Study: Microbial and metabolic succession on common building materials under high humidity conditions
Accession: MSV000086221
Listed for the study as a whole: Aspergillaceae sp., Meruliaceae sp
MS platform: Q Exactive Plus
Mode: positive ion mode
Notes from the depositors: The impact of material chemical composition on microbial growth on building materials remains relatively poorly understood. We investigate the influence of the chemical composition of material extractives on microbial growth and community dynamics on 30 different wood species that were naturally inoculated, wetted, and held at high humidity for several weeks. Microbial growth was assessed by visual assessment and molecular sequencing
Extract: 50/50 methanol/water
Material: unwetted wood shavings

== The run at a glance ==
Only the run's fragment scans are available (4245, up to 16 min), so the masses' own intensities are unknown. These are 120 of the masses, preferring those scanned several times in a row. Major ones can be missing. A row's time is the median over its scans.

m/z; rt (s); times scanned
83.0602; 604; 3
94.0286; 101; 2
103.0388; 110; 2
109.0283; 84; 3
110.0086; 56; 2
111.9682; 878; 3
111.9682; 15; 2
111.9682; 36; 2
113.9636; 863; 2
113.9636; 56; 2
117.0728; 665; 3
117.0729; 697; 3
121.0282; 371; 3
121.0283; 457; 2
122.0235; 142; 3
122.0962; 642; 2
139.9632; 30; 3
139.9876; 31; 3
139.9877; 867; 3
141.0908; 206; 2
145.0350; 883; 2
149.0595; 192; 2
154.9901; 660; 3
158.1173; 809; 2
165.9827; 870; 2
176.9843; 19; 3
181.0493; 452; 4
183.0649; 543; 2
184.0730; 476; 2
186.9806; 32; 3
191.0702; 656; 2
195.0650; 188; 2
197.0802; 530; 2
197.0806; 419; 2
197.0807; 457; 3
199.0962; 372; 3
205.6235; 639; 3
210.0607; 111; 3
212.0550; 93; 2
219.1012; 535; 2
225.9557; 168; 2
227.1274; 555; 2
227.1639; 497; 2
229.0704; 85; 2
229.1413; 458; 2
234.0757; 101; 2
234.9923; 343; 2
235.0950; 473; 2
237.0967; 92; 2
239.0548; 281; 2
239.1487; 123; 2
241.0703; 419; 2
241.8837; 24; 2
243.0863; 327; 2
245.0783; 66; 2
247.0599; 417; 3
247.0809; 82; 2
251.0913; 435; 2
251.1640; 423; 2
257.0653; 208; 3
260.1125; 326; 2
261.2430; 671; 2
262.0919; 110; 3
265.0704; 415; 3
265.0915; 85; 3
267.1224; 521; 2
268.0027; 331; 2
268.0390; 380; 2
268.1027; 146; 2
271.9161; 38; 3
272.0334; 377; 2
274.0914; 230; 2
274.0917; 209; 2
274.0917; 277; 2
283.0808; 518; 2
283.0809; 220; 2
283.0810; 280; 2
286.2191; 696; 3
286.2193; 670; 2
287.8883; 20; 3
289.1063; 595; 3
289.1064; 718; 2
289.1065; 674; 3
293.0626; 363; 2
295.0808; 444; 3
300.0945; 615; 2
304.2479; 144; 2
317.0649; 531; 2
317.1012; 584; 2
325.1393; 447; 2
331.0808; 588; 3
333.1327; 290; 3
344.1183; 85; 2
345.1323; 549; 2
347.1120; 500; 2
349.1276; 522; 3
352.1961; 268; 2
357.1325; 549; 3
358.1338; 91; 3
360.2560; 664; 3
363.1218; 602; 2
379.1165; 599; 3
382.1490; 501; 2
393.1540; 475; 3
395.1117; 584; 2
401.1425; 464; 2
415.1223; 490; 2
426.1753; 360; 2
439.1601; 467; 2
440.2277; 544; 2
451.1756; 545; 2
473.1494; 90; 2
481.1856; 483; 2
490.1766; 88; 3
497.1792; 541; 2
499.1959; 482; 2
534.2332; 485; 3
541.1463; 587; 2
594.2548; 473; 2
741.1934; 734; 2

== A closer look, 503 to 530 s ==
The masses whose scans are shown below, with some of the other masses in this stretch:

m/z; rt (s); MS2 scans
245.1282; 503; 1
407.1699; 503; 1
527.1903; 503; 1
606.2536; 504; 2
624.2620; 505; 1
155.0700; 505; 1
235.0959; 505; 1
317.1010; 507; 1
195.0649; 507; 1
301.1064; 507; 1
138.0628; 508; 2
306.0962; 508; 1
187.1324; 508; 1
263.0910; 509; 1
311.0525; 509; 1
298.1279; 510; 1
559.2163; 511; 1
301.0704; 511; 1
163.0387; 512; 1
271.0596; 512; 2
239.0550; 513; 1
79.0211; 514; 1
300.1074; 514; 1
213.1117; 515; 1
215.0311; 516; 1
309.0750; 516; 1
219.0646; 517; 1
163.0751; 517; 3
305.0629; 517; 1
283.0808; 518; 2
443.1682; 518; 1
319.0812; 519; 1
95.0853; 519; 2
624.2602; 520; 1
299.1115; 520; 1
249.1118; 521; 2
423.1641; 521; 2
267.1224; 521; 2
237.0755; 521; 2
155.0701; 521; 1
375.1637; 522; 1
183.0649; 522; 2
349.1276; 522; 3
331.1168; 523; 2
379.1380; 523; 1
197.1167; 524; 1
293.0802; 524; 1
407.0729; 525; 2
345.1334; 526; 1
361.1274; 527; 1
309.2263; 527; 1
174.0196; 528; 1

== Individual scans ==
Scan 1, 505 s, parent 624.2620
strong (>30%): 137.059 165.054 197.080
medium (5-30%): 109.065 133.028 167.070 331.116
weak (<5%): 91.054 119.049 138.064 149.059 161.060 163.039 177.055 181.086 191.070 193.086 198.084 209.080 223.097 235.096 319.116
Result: Ion C30H42NO13+, likely [M+NH4]+ of C30H38O13; structure open. Estimated probability 0.99.
Peak formulas, by exact mass: m/z 331.116 C18H19O6+; m/z 197.080 C10H13O4+; m/z 167.070 C9H11O3+; m/z 165.054 C9H9O3+; m/z 137.059 C8H9O2+; m/z 133.028 C8H5O2+; m/z 109.065 C7H9O+

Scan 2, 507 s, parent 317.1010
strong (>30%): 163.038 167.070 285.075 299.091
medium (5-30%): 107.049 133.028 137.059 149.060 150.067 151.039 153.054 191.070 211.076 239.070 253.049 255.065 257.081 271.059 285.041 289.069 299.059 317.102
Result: Ion C17H17O6+, likely [M+H]+ of C17H16O6; structure open. Estimated probability 0.92.
Peak formulas, by exact mass: m/z 317.102 C17H17O6+ (precursor); m/z 299.091 C17H15O5+ (loss of H2O); m/z 289.069 C15H13O6+ (loss of C2H4); m/z 285.075 C16H13O5+ (loss of CH4O); m/z 271.059 C15H11O5+ (loss of C2H6O); m/z 257.081 C15H13O4+ (loss of C2H4O2); m/z 255.065 C15H11O4+ (loss of C2H6O2); m/z 253.049 C15H9O4+; m/z 239.070 C15H11O3+ (loss of C2H6O3); m/z 211.076 C14H11O2+ (loss of C3H6O4); m/z 191.070 C11H11O3+ (loss of C6H6O3); m/z 167.070 C9H11O3+ (loss of C8H6O3); m/z 163.038 C9H7O3+ (loss of C8H10O3); m/z 153.054 C8H9O3+ (loss of C9H8O3); m/z 151.039 C8H7O3+ (loss of C9H10O3); m/z 150.067 C9H10O2+•; m/z 149.060 C9H9O2+ (loss of C8H8O4); m/z 137.059 C8H9O2+ (loss of C9H8O4); m/z 133.028 C8H5O2+ (loss of C9H12O4); m/z 107.049 C7H7O+

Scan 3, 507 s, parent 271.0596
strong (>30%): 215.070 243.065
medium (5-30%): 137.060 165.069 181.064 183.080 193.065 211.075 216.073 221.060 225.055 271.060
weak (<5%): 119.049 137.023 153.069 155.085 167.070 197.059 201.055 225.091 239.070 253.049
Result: Composition C15H11O5+; not identified further. Estimated probability 1.00.
Peak formulas, by exact mass: m/z 271.060 C15H11O5+ (precursor); m/z 243.065 C14H11O4+ (loss of CO); m/z 225.055 C14H9O3+ (loss of CH2O2); m/z 215.070 C13H11O3+ (loss of C2O2); m/z 201.055 C12H9O3+ (loss of C3H2O2); m/z 193.065 C14H9O+ (loss of CH2O4); m/z 183.080 C13H11O+ (loss of C2O4); m/z 181.064 C13H9O+ (loss of C2H2O4); m/z 165.069 C13H9+ (loss of C2H2O5); m/z 155.085 C12H11+ (loss of C3O5); m/z 137.023 C7H5O3+ (loss of C8H6O2)

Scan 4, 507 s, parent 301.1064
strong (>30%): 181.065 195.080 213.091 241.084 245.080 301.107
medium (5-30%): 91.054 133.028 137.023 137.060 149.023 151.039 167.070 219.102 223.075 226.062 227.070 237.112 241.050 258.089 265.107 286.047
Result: Composition C17H17O5+; not identified further. Estimated probability 0.90.
Peak formulas, by exact mass: m/z 301.107 C17H17O5+ (precursor); m/z 258.089 C15H14O4+•; m/z 245.080 C14H13O4+ (loss of C3H4O); m/z 241.084 C15H13O3+ (loss of C2H4O2); m/z 241.050 C14H9O4+ (loss of C3H8O); m/z 227.070 C14H11O3+ (loss of C3H6O2); m/z 226.062 C14H10O3+•; m/z 223.075 C15H11O2+ (loss of C2H6O3); m/z 219.102 C13H15O3+ (loss of C4H2O2); m/z 213.091 C14H13O2+ (loss of C3H4O3); m/z 195.080 C14H11O+ (loss of C3H6O4); m/z 181.065 C13H9O+ (loss of C4H8O4); m/z 167.070 C9H11O3+ (loss of C8H6O2); m/z 151.039 C8H7O3+ (loss of C9H10O2); m/z 149.023 C8H5O3+ (loss of C9H12O2); m/z 137.060 C8H9O2+ (loss of C9H8O3); m/z 137.023 C7H5O3+ (loss of C10H12O2); m/z 133.028 C8H5O2+ (loss of C9H12O3); m/z 91.054 C7H7+

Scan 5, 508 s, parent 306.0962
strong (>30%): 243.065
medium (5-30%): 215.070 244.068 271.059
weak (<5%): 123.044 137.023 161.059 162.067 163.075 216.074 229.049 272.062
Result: Ion C15H16NO6+, likely [M+NH4]+ of C15H12O6; structure open. Estimated probability 0.99.
Peak formulas, by exact mass: m/z 271.059 C15H11O5+ (loss of H2O + NH3); m/z 243.065 C14H11O4+ (loss of CH5NO2); m/z 215.070 C13H11O3+ (loss of C2H5NO3)

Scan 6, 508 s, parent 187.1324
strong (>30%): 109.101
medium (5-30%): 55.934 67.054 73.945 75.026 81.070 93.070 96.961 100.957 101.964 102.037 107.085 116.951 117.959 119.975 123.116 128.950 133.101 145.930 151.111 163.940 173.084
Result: Ion C10H19O3+, likely [M+H]+ of C10H18O3; structure open. Much of the strong signal is not assigned to this ion.

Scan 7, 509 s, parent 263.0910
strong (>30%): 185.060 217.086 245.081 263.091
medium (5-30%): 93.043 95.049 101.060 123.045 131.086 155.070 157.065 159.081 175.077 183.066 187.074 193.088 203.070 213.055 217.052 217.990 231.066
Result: Composition C14H15O5+; not identified further. Estimated probability 0.99.
Peak formulas, by exact mass: m/z 263.091 C14H15O5+ (precursor); m/z 245.081 C14H13O4+ (loss of H2O); m/z 231.066 C13H11O4+ (loss of CH4O); m/z 217.086 C13H13O3+ (loss of CH2O2); m/z 213.055 C13H9O3+; m/z 203.070 C12H11O3+ (loss of C2H4O2); m/z 187.074 C12H11O2+ (loss of C2H4O3); m/z 185.060 C12H9O2+ (loss of C2H6O3); m/z 159.081 C11H11O+ (loss of C3H4O4); m/z 157.065 C11H9O+ (loss of C3H6O4); m/z 155.070 C8H11O3+ (loss of C6H4O2); m/z 131.086 C10H11+ (loss of C4H4O5); m/z 123.045 C7H7O2+ (loss of C7H8O3); m/z 101.060 C5H9O2+ (loss of C9H6O3); m/z 95.049 C6H7O+ (loss of C8H8O4)

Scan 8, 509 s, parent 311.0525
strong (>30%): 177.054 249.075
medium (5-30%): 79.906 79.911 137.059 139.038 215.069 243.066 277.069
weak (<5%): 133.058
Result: Appears at about the same time as scan 5, and the two masses fit one molecule, C15H12O6, as [M+NH4]+ there and [M+Na]+ here. So this ion is probably C15H12NaO6+.

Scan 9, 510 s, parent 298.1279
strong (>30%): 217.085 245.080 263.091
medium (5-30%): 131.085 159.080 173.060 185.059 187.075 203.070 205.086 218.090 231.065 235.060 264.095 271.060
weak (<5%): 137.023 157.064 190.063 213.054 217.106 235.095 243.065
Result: Ion C14H20NO6+, likely [M+NH4]+ of C14H16O6; structure open. Estimated probability 0.96.
Peak formulas, by exact mass: m/z 263.091 C14H15O5+ (loss of H2O + NH3); m/z 245.080 C14H13O4+ (loss of 2 H2O + NH3); m/z 235.060 C12H11O5+; m/z 231.065 C13H11O4+; m/z 217.085 C13H13O3+; m/z 205.086 C12H13O3+ (loss of C2H7NO3); m/z 203.070 C12H11O3+; m/z 187.075 C12H11O2+; m/z 185.059 C12H9O2+; m/z 173.060 C11H9O2+; m/z 159.080 C11H11O+ (loss of C3H9NO5); m/z 131.085 C10H11+ (loss of C4H9NO6)

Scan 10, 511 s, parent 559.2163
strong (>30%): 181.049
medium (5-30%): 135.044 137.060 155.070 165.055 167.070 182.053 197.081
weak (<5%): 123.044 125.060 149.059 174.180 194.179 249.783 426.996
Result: Composition C29H35O11+; not identified further. A better scan would help confirm this. Estimated probability 0.95.
Peak formulas, by exact mass: m/z 197.081 C10H13O4+; m/z 181.049 C9H9O4+; m/z 167.070 C9H11O3+; m/z 165.055 C9H9O3+; m/z 155.070 C8H11O3+; m/z 149.059 C9H9O2+; m/z 137.060 C8H9O2+; m/z 135.044 C8H7O2+; m/z 125.060 C7H9O2+

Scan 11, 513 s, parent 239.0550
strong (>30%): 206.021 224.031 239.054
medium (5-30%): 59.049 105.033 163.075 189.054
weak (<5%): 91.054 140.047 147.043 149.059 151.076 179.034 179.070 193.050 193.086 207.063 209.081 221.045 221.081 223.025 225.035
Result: Ion C11H11O6+, likely [M+H]+ of C11H10O6; structure open. Estimated probability 0.97.
Peak formulas, by exact mass: m/z 239.054 C11H11O6+ (precursor); m/z 224.031 C10H8O6+•; m/z 221.045 C11H9O5+ (loss of H2O); m/z 206.021 C10H6O5+•; m/z 193.050 C10H9O4+ (loss of CH2O2); m/z 179.034 C9H7O4+ (loss of C2H4O2); m/z 149.059 C9H9O2+ (loss of C2H2O4); m/z 147.043 C9H7O2+ (loss of C2H4O4); m/z 105.033 C7H5O+ (loss of C4H6O5); m/z 91.054 C7H7+ (loss of C4H4O6); m/z 59.049 C3H7O+ (loss of C8H4O5)

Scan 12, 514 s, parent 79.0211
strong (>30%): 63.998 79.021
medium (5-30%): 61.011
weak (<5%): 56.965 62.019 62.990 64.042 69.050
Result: Likely Dimethyl sulfoxide, C[S+](C)[O-] (C2H6OS, [M+H]+). A better scan would help confirm this. Estimated probability 0.73.
Ranked candidates for C2H6OS [M+H]+: Dimethyl sulfoxide, C[S+](C)[O-]: 0.73; 2-Mercaptoethanol, OCCS: 0.11; other: 0.16
Peak formulas, by exact mass: m/z 79.021 C2H7OS+ (precursor); m/z 61.011 C2H5S+ (loss of H2O)

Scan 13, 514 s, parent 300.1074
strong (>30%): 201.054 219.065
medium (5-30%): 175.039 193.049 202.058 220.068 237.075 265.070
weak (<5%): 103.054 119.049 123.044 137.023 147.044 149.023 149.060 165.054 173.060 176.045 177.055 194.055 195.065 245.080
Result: Ion C13H18NO7+, likely [M+NH4]+ of C13H14O7; structure open. Estimated probability 0.99.
Peak formulas, by exact mass: m/z 265.070 C13H13O6+ (loss of H2O + NH3); m/z 237.075 C12H13O5+ (loss of CH5NO2); m/z 219.065 C12H11O4+; m/z 201.054 C12H9O3+; m/z 193.049 C10H9O4+ (loss of C3H9NO3); m/z 175.039 C10H7O3+; m/z 173.060 C11H9O2+; m/z 147.044 C9H7O2+ (loss of C4H11NO5)

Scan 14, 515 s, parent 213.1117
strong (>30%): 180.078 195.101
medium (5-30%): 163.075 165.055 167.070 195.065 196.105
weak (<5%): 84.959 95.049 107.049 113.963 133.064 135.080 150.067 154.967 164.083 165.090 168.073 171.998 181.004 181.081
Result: Ion C11H17O4+, likely [M+H]+ of C11H16O4; structure open. Estimated probability 0.98.
Peak formulas, by exact mass: m/z 195.101 C11H15O3+ (loss of H2O); m/z 180.078 C10H12O3+•; m/z 167.070 C9H11O3+ (loss of C2H6O); m/z 165.055 C9H9O3+; m/z 163.075 C10H11O2+; m/z 107.049 C7H7O+ (loss of C4H10O3)

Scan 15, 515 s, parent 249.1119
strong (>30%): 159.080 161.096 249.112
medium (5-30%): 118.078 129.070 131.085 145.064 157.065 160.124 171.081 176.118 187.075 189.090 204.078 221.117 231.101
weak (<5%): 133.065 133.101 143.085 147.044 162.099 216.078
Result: Composition C14H17O4+; not identified further. Estimated probability 1.00.
Peak formulas, by exact mass: m/z 249.112 C14H17O4+ (precursor); m/z 231.101 C14H15O3+ (loss of H2O); m/z 221.117 C13H17O3+ (loss of CO); m/z 204.078 C12H12O3+•; m/z 189.090 C12H13O2+ (loss of C2H4O2); m/z 187.075 C12H11O2+ (loss of C2H6O2); m/z 171.081 C12H11O+ (loss of C2H6O3); m/z 161.096 C11H13O+ (loss of C3H4O3); m/z 159.080 C11H11O+ (loss of C3H6O3); m/z 157.065 C11H9O+ (loss of C3H8O3); m/z 145.064 C10H9O+ (loss of C4H8O3); m/z 133.065 C9H9O+ (loss of C5H8O3); m/z 131.085 C10H11+ (loss of C4H6O4); m/z 129.070 C10H9+ (loss of C4H8O4); m/z 118.078 C9H10+•

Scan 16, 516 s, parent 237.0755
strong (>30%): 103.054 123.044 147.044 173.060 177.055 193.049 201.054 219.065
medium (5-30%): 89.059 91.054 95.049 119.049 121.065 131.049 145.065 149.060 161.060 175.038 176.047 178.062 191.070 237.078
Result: Composition C12H13O5+; not identified further. Estimated probability 1.00.
Peak formulas, by exact mass: m/z 237.078 C12H13O5+ (precursor); m/z 219.065 C12H11O4+ (loss of H2O); m/z 201.054 C12H9O3+ (loss of 2 H2O); m/z 193.049 C10H9O4+ (loss of C2H4O); m/z 191.070 C11H11O3+ (loss of CH2O2); m/z 177.055 C10H9O3+ (loss of C2H4O2); m/z 176.047 C10H8O3+•; m/z 175.038 C10H7O3+ (loss of C2H6O2); m/z 173.060 C11H9O2+ (loss of CH2O2 + H2O); m/z 161.060 C10H9O2+ (loss of C2H4O3); m/z 149.060 C9H9O2+ (loss of C3H4O3); m/z 147.044 C9H7O2+ (loss of C3H6O3); m/z 145.065 C10H9O+ (loss of C2H4O4); m/z 131.049 C9H7O+ (loss of C3H6O4); m/z 123.044 C7H7O2+ (loss of C5H6O3); m/z 121.065 C8H9O+ (loss of C4H4O4); m/z 119.049 C8H7O+ (loss of C4H6O4); m/z 103.054 C8H7+ (loss of C4H6O5); m/z 95.049 C6H7O+ (loss of C6H6O4); m/z 91.054 C7H7+ (loss of C5H6O5); m/z 89.059 C4H9O2+ (loss of C8H4O3)

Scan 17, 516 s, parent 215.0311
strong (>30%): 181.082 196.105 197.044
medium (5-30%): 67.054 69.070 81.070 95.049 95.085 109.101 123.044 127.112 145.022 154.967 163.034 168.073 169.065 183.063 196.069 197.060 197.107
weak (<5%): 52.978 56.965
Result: Composition C10H8NaO4+; not identified further. Another ion of the same compound would help confirm this. Much of the strong signal is not assigned to this ion.

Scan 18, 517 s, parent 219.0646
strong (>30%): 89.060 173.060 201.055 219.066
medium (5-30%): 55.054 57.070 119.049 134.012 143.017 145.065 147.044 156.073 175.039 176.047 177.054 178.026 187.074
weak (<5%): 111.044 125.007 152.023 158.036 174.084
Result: Composition C12H11O4+; not identified further. Estimated probability 1.00.
Peak formulas, by exact mass: m/z 219.066 C12H11O4+ (precursor); m/z 201.055 C12H9O3+ (loss of H2O); m/z 178.026 C9H6O4+•; m/z 177.054 C10H9O3+ (loss of C2H2O); m/z 176.047 C10H8O3+•; m/z 175.039 C10H7O3+ (loss of C2H4O); m/z 173.060 C11H9O2+ (loss of CH2O2); m/z 147.044 C9H7O2+ (loss of C3H4O2); m/z 145.065 C10H9O+ (loss of C2H2O3); m/z 119.049 C8H7O+ (loss of C4H4O3); m/z 111.044 C6H7O2+ (loss of C6H4O2); m/z 55.054 C4H7+ (loss of C8H4O4)

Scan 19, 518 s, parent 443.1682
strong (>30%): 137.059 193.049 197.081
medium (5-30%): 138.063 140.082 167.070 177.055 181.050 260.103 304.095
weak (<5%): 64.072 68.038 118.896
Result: Tentative composition C22H28NaO8+. A better scan would help confirm this. Estimated probability 0.80.
Peak formulas, by exact mass: m/z 197.081 C10H13O4+; m/z 193.049 C10H9O4+; m/z 181.050 C9H9O4+; m/z 177.055 C10H9O3+; m/z 167.070 C9H11O3+; m/z 137.059 C8H9O2+

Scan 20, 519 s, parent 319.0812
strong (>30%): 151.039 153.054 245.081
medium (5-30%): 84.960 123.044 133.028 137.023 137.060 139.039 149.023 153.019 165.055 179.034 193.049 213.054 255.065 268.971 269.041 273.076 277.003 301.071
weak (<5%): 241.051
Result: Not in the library, but it fragments like Dihydrorobinetin (O=C1c2ccc(O)cc2OC(c2cc(O)c(O)c(O)c2)C1O) offset by +14.0157 = +CH2. That gives C16H14O7 ([M+H]+). Treat the relationship as a lead only.
Peak formulas, by exact mass: m/z 301.071 C16H13O6+ (loss of H2O); m/z 273.076 C15H13O5+ (loss of CH2O2); m/z 255.065 C15H11O4+ (loss of CH2O2 + H2O); m/z 245.081 C14H13O4+ (loss of C2H2O3); m/z 241.051 C14H9O4+ (loss of C2H6O3); m/z 213.054 C13H9O3+ (loss of C3H6O4); m/z 193.049 C10H9O4+ (loss of C6H6O3); m/z 179.034 C9H7O4+ (loss of C7H8O3); m/z 165.055 C9H9O3+ (loss of C7H6O4); m/z 153.054 C8H9O3+ (loss of C8H6O4); m/z 151.039 C8H7O3+ (loss of C8H8O4); m/z 149.023 C8H5O3+ (loss of C8H10O4); m/z 139.039 C7H7O3+ (loss of C9H8O4); m/z 137.060 C8H9O2+ (loss of C8H6O5); m/z 137.023 C7H5O3+ (loss of C9H10O4); m/z 123.044 C7H7O2+ (loss of C9H8O5)

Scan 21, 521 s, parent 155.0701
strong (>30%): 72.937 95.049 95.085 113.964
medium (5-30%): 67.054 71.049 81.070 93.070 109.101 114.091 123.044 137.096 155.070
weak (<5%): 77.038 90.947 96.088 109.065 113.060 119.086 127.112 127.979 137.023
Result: Ion C8H11O3+, likely [M+H]+ of C8H10O3; structure open. Much of the strong signal is not assigned to this ion.

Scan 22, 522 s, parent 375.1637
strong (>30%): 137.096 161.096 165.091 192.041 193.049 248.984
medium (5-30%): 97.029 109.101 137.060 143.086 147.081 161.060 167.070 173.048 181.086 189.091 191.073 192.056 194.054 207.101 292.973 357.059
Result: Low-mass fragments fit 143.086 C11H11+, 109.101 C8H13+. Formula: undetermined. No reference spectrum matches.

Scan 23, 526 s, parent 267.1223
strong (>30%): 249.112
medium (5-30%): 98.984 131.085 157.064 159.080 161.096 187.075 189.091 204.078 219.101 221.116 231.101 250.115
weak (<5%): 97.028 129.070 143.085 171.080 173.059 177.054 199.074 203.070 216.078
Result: Ion C14H19O5+, likely [M+H]+ of C14H18O5; structure open. Estimated probability 0.93.
Peak formulas, by exact mass: m/z 249.112 C14H17O4+ (loss of H2O); m/z 231.101 C14H15O3+ (loss of 2 H2O); m/z 221.116 C13H17O3+ (loss of CH2O2); m/z 219.101 C13H15O3+ (loss of CH4O2); m/z 189.091 C12H13O2+ (loss of C2H6O3); m/z 187.075 C12H11O2+; m/z 161.096 C11H13O+ (loss of C3H6O4); m/z 159.080 C11H11O+ (loss of C3H8O4); m/z 157.064 C11H9O+; m/z 131.085 C10H11+ (loss of C4H8O5); m/z 97.028 C5H5O2+ (loss of C9H14O3)

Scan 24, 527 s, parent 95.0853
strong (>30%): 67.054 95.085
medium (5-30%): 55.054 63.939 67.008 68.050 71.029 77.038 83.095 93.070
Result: Ion C7H11+, likely [M+H-H2O]+ of C7H12O; structure open. A better scan would help confirm this. Estimated probability 0.82.
Ranked candidates for C7H12O [M+H-H2O]+: 2E,4Z-Heptadien-1-ol, CCC=CC=CCO: 0.19; other: 0.81
Peak formulas, by exact mass: m/z 95.085 C7H11+ (precursor); m/z 67.054 C5H7+ (loss of C2H4); m/z 55.054 C4H7+ (loss of C3H4)

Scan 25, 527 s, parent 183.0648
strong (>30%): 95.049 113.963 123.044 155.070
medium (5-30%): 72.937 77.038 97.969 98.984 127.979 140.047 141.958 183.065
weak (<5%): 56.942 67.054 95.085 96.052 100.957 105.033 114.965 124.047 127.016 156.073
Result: Ion C9H11O4+, likely [M+H]+ of C9H10O4; structure open. Estimated probability 0.99.
Ranked candidates for C9H10O4 [M+H]+: Syringaldehyde, COc1cc(C=O)cc(OC)c1O: 0.38; other: 0.62
Peak formulas, by exact mass: m/z 183.065 C9H11O4+ (precursor); m/z 155.070 C8H11O3+ (loss of CO); m/z 140.047 C7H8O3+•; m/z 123.044 C7H7O2+ (loss of C2H4O2); m/z 95.049 C6H7O+ (loss of C3H4O3); m/z 77.038 C6H5+ (loss of C3H6O4)

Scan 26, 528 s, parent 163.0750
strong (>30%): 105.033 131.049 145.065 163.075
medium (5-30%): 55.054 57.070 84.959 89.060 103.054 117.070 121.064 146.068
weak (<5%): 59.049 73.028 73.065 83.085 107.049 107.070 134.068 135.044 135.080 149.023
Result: Composition C10H11O2+; not identified further. Estimated probability 1.00.
Peak formulas, by exact mass: m/z 163.075 C10H11O2+ (precursor); m/z 145.065 C10H9O+ (loss of H2O); m/z 131.049 C9H7O+ (loss of CH4O); m/z 121.064 C8H9O+ (loss of C2H2O); m/z 117.070 C9H9+ (loss of CH2O2); m/z 105.033 C7H5O+ (loss of C3H6O); m/z 103.054 C8H7+ (loss of C2H4O2); m/z 55.054 C4H7+ (loss of C6H4O2)

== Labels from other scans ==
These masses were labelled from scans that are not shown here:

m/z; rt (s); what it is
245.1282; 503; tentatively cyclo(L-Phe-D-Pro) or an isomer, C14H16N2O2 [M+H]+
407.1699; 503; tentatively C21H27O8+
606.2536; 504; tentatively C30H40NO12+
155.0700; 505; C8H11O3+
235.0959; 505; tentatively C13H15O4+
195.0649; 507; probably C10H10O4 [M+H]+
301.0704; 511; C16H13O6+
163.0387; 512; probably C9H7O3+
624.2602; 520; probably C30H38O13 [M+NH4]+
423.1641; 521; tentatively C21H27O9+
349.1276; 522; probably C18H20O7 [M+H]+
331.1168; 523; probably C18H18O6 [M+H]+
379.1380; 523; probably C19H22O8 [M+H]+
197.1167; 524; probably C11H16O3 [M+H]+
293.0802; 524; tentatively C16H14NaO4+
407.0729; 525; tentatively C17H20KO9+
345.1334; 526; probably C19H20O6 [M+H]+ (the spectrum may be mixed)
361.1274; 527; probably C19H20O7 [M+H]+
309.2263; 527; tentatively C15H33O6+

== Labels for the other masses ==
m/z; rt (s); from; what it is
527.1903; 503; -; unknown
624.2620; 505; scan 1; probably C30H38O13 [M+NH4]+
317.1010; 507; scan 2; probably C17H16O6 [M+H]+
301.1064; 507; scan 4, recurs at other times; C17H17O5+ (perhaps background, or a peak's tail)
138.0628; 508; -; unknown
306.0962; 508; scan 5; probably C15H12O6 [M+NH4]+
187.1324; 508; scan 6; probably C10H18O3 [M+H]+ (the spectrum may be mixed)
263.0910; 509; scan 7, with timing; probably [M+H-H2O]+ of the molecule that gives 298.1279 (C14H16O6)
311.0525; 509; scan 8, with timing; probably [M+Na]+ of the molecule that gives 306.0962 (C15H12O6)
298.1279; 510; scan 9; probably C14H16O6 [M+NH4]+
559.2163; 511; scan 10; probably C29H35O11+
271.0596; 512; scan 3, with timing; probably [M+H-H2O]+ of the molecule that gives 306.0962 (C15H12O6)
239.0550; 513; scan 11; probably C11H10O6 [M+H]+
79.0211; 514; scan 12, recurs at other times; likely Dimethyl sulfoxide, C2H6OS [M+H]+, usually a lab contaminant (perhaps background, or a peak's tail)
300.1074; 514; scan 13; probably C13H14O7 [M+NH4]+
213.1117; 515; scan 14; probably C11H16O4 [M+H]+
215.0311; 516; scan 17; probably C10H8NaO4+ (the spectrum may be mixed)
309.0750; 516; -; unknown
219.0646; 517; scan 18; C12H11O4+
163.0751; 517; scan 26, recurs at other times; C10H11O2+ (perhaps background, or a peak's tail)
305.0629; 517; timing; probably [M+Na]+ of the molecule that gives 300.1074 (C13H14O7)
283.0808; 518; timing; probably [M+H]+ of the molecule that gives 300.1074 (C13H14O7)
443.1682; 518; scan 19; tentatively C22H28NaO8+
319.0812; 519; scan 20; probably C16H14O7 [M+H]+
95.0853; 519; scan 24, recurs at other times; probably C7H12O [M+H-H2O]+ (perhaps background, or a peak's tail)
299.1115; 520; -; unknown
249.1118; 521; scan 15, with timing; probably [M+H-H2O]+ of the molecule that gives 267.1224 (C14H18O5)
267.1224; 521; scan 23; probably C14H18O5 [M+H]+
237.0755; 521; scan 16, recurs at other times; C12H13O5+ (perhaps background, or a peak's tail)
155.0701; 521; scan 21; probably C8H10O3 [M+H]+ (the spectrum may be mixed)
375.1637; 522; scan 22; unknown
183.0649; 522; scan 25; probably C9H10O4 [M+H]+
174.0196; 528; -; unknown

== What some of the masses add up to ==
- At 508 s, 3 masses probably come from one molecule, C15H12O6: 306.0962 [M+NH4]+, 311.0525 [M+Na]+ and 271.0596 [M+H-H2O]+.
- At 510 s, 2 masses probably come from one molecule, C14H16O6: 298.1279 [M+NH4]+ and 263.0910 [M+H-H2O]+.
- At 514 s, 3 masses probably come from one molecule, C13H14O7: 300.1074 [M+NH4]+, 283.0808 [M+H]+ and 305.0629 [M+Na]+.
- At 521 s, 2 masses probably come from one molecule, C14H18O5: 267.1224 [M+H]+ and 249.1118 [M+H-H2O]+.